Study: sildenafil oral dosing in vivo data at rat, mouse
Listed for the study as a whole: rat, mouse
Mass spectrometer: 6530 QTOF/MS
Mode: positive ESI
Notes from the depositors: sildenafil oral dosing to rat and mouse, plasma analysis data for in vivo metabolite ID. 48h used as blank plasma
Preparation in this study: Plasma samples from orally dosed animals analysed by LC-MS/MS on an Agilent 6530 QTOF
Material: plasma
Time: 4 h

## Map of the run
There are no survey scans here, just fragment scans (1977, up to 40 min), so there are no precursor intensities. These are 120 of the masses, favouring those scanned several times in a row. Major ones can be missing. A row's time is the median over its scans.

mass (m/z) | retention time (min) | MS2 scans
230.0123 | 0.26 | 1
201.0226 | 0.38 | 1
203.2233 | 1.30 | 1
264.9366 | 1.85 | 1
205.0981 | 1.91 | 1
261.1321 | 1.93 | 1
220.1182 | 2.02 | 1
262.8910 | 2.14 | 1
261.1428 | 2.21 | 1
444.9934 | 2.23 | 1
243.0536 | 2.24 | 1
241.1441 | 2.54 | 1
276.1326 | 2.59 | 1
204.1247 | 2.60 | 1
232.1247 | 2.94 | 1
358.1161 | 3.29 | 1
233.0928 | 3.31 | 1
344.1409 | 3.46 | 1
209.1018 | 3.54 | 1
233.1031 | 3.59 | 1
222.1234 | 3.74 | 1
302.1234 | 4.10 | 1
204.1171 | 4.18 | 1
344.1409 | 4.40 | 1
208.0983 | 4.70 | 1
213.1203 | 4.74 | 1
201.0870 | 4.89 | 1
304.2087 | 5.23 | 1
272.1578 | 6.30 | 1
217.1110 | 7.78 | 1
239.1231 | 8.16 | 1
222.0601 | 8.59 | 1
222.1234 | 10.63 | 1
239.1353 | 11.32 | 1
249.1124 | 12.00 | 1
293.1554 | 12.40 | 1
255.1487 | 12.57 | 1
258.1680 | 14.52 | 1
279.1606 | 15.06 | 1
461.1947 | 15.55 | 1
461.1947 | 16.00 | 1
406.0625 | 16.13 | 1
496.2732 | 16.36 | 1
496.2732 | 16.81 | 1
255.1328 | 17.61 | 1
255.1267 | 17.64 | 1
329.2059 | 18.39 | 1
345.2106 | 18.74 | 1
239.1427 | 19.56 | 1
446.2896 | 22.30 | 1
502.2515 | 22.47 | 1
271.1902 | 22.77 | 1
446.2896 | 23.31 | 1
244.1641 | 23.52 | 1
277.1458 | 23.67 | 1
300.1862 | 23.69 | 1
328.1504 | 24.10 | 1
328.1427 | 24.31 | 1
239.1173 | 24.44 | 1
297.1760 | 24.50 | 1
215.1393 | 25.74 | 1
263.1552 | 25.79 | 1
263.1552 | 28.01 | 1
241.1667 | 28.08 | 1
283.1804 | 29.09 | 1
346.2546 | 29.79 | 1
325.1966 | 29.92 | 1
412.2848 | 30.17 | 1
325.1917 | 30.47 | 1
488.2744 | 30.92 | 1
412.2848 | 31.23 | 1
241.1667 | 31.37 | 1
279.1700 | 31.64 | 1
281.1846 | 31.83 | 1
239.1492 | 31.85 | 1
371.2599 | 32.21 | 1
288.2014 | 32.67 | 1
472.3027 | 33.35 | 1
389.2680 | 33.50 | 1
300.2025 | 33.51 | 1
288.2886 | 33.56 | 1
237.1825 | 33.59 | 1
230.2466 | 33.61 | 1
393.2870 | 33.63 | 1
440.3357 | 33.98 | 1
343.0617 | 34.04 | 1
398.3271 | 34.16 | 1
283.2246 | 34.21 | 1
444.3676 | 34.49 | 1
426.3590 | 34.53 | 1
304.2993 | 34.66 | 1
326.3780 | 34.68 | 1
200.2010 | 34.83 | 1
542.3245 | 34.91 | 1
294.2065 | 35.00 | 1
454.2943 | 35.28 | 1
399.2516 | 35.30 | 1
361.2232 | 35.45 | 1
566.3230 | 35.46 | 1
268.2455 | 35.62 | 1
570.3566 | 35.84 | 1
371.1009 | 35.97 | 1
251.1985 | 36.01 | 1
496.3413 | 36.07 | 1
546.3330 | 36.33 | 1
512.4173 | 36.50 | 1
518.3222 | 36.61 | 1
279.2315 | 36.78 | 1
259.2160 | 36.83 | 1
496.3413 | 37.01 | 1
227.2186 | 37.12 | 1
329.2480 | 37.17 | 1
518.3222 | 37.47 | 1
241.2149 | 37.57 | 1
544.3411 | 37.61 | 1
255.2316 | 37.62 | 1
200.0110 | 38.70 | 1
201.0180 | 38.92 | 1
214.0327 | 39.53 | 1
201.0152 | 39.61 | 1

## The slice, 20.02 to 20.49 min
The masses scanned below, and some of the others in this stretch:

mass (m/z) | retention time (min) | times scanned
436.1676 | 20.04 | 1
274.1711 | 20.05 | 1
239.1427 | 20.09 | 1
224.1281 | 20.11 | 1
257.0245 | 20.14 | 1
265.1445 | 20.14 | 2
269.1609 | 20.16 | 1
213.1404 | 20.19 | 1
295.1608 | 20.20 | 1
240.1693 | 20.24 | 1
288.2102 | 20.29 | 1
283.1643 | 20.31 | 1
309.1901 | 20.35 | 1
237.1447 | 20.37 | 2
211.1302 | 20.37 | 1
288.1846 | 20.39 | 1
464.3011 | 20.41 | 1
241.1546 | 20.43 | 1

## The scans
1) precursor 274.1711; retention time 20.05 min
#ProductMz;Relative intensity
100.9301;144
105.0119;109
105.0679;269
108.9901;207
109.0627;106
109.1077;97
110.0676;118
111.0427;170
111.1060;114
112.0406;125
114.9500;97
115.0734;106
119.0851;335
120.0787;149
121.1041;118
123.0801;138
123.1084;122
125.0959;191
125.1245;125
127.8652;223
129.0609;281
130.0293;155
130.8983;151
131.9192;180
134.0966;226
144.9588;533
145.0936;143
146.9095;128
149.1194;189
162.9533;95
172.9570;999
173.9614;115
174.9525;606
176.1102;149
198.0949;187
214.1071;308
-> Formula: undetermined. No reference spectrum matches.

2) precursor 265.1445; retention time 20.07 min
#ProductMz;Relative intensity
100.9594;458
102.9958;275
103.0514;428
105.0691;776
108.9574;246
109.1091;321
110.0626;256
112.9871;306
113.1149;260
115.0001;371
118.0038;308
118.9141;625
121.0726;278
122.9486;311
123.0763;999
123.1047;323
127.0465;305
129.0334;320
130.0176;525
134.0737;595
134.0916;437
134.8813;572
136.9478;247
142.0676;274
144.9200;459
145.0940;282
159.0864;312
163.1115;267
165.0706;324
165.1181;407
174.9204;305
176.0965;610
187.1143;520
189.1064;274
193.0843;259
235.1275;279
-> Best ion formula, uncertain: C15H21O4+. This scan alone may not settle the call. Much of the strong signal is not assigned to this ion.

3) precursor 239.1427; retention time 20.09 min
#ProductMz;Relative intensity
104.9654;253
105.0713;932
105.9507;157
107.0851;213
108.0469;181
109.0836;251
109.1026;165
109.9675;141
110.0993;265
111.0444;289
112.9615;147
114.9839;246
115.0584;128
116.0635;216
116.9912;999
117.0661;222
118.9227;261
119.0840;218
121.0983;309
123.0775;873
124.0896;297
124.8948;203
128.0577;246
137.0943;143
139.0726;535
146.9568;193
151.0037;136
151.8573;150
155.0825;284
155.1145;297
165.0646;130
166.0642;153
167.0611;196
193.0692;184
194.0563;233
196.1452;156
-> Precursor loses C5H7NO3 to 110.0993. Small ions: 107.0851 C8H11+. Formula: undetermined. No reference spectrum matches.

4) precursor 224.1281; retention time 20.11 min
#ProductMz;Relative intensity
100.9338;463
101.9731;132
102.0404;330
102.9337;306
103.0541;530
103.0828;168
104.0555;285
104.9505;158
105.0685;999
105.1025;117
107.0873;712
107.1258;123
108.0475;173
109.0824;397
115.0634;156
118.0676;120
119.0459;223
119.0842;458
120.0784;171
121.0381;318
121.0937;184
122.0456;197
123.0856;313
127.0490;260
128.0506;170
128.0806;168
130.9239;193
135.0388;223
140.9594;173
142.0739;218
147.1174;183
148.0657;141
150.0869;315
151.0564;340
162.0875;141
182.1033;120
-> Best ion formula, uncertain: C12H18NO3+. Much of the strong signal is not assigned to this ion.

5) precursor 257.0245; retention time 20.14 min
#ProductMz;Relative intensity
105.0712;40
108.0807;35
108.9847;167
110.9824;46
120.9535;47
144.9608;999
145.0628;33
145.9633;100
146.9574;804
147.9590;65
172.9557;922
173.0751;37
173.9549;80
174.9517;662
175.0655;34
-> Reads as inorganic or metal-containing ion.

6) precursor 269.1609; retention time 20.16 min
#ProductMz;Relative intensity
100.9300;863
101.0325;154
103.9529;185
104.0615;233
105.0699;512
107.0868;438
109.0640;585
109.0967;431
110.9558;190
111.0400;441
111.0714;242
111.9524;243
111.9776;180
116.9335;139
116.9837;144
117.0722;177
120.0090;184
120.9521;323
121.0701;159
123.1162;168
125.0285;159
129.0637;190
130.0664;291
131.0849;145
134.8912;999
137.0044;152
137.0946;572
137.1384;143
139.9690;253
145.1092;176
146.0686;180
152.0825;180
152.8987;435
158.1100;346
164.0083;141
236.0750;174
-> Small ions: 105.0699 C8H9+. Formula: undetermined. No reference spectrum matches.

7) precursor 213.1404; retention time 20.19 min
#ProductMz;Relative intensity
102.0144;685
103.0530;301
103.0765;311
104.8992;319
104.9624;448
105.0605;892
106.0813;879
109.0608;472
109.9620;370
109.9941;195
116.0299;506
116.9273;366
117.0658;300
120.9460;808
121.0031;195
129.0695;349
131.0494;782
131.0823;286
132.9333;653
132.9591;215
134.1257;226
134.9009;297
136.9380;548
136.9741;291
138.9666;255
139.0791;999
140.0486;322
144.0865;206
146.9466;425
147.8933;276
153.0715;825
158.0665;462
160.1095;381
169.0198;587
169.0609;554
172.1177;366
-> Formula: undetermined. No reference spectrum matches.

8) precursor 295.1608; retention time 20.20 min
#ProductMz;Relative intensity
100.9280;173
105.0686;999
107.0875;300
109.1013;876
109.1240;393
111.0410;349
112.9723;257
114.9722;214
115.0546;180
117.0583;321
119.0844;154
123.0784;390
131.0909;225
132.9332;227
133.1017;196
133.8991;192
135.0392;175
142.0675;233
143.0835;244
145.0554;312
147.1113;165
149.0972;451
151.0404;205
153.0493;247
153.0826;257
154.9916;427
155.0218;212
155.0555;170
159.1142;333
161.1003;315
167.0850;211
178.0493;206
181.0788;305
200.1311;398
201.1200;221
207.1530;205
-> Small ions: 109.1013 C8H13+. Formula: undetermined. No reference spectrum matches.

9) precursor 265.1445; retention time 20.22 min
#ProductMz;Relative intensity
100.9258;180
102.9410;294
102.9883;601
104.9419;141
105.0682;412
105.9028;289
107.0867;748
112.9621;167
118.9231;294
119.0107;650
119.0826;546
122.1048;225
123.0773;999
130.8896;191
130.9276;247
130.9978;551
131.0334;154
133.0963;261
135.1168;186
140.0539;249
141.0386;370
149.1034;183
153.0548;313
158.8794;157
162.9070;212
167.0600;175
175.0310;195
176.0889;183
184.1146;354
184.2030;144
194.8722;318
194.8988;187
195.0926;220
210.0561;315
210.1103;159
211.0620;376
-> Likely formula C15H20O4 ([M+H]+, ion C15H21O4+). Much of the strong signal is not assigned to this ion.

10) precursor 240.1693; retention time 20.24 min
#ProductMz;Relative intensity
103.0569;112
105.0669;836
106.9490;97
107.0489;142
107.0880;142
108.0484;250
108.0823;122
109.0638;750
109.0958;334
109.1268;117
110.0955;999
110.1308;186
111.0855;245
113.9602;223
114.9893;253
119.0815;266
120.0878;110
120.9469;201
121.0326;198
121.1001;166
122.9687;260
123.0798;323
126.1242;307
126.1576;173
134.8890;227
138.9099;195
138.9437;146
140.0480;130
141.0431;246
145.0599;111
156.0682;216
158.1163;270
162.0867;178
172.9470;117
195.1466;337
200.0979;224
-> Precursor loses CH3NO to 195.1466. Formula: undetermined. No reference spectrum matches.

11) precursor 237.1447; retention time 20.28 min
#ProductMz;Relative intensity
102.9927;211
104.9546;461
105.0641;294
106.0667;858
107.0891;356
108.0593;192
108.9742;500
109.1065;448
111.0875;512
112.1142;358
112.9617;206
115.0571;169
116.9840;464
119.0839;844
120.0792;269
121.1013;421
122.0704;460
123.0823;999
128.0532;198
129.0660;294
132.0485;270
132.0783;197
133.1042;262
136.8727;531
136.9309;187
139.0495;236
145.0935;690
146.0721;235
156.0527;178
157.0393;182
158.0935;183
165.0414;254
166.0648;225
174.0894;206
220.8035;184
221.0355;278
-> Formula: undetermined. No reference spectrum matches.

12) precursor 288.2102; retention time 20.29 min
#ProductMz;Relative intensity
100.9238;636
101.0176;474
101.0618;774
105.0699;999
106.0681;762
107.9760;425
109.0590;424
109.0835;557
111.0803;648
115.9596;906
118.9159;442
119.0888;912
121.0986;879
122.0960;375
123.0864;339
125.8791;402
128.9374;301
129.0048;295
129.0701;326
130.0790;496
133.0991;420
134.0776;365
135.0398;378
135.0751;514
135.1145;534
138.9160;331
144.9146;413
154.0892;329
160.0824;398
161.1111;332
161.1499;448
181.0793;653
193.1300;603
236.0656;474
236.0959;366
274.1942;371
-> Formula: undetermined. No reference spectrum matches.

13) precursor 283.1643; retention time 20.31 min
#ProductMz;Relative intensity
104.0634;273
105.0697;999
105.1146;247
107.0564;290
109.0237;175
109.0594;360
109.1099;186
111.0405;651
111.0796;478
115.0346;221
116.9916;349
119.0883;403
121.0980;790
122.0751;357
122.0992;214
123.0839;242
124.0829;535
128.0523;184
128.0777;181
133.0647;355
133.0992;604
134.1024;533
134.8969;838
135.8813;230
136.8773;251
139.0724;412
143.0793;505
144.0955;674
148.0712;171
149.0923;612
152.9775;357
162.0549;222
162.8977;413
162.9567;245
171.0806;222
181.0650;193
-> Small ions: 105.1146 C3H13N4+, 105.0697 C8H9+. Formula: undetermined. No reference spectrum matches.

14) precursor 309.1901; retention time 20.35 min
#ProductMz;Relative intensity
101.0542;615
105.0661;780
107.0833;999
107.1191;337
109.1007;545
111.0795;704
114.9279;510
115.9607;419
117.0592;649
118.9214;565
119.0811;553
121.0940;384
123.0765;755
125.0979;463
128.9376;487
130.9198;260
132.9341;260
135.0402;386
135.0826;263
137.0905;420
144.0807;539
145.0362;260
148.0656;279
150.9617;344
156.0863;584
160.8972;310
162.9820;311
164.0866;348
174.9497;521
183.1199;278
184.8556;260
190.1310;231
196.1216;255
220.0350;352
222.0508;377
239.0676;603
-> Small ions: 144.0807 C10H10N+, 119.0811 C4H11N2O2+, 109.1007 C8H13+. Formula: undetermined. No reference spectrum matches.

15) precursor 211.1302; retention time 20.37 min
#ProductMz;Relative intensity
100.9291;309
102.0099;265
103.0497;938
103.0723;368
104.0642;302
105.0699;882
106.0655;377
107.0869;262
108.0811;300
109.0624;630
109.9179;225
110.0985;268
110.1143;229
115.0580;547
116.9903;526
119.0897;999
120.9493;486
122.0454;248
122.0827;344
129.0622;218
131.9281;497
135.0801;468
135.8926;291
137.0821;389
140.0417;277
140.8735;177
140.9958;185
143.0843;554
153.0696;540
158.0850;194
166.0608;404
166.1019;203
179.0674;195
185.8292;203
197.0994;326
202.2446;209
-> Formula: undetermined. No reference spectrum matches.

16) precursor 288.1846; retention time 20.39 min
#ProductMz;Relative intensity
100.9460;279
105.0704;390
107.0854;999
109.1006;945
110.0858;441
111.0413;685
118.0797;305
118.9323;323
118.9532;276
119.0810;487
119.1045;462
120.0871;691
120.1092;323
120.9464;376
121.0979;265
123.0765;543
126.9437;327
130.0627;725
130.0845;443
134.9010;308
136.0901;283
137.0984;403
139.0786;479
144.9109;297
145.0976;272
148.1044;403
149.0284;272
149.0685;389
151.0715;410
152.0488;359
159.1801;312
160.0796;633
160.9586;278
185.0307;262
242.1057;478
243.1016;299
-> Small ions: 107.0854 C8H11+. Formula: undetermined. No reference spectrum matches.

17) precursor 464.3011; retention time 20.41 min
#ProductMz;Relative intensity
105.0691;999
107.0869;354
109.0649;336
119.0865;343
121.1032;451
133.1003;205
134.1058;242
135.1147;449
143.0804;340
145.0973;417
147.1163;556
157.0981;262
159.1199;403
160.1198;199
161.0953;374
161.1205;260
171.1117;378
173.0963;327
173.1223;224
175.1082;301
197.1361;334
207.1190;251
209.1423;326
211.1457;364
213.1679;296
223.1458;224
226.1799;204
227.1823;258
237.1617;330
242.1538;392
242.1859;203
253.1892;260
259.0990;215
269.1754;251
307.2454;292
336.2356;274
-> The ion is C26H42NO6+. Much of the strong signal is not assigned to this ion.

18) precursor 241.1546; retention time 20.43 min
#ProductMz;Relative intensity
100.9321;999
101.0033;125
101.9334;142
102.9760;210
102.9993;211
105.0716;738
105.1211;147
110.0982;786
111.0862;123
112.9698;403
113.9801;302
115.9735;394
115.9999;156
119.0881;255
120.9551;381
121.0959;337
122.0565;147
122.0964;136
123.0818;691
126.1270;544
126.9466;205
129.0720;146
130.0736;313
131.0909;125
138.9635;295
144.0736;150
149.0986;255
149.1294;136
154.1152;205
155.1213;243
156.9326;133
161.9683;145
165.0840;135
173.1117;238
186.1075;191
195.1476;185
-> Best ion formula, uncertain: C12H21N2O3+. Much of the strong signal is not assigned to this ion.

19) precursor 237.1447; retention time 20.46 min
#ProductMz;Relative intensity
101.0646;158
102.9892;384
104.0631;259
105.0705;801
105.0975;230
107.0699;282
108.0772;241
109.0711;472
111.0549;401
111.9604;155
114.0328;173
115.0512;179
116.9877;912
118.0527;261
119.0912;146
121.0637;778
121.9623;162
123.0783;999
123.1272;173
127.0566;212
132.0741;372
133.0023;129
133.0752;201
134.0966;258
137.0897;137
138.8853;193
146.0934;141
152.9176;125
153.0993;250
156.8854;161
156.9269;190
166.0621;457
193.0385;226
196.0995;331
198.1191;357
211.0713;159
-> Small ions: 107.0699 C4H11O3+. Formula: undetermined. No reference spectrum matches.

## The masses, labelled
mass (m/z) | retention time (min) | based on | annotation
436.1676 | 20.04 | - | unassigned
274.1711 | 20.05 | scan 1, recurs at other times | unassigned (perhaps background, or a peak's tail)
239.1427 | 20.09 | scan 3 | unassigned
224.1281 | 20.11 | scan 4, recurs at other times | tentatively C12H18NO3+ (the spectrum may be mixed) (perhaps background, or a peak's tail)
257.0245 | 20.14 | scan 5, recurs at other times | probably an inorganic or metal-containing ion (perhaps background, or a peak's tail)
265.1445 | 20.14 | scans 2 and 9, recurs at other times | probably C15H20O4 [M+H]+ (the spectrum may be mixed) (perhaps background, or a peak's tail)
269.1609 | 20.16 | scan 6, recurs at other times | unassigned (perhaps background, or a peak's tail)
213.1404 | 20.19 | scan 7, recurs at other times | unassigned (perhaps background, or a peak's tail)
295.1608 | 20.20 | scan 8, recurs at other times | unassigned (perhaps background, or a peak's tail)
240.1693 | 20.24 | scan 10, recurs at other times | unassigned (perhaps background, or a peak's tail)
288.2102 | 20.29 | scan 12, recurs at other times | unassigned (perhaps background, or a peak's tail)
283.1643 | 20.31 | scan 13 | unassigned
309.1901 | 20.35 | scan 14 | unassigned
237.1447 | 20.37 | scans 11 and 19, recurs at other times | unassigned (perhaps background, or a peak's tail)
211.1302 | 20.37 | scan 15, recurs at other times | unassigned (perhaps background, or a peak's tail)
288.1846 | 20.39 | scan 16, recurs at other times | unassigned (perhaps background, or a peak's tail)
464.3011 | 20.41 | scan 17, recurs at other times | probably C26H42NO6+ (the spectrum may be mixed) (perhaps background, or a peak's tail)
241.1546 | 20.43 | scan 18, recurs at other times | tentatively C12H21N2O3+ (the spectrum may be mixed) (perhaps background, or a peak's tail)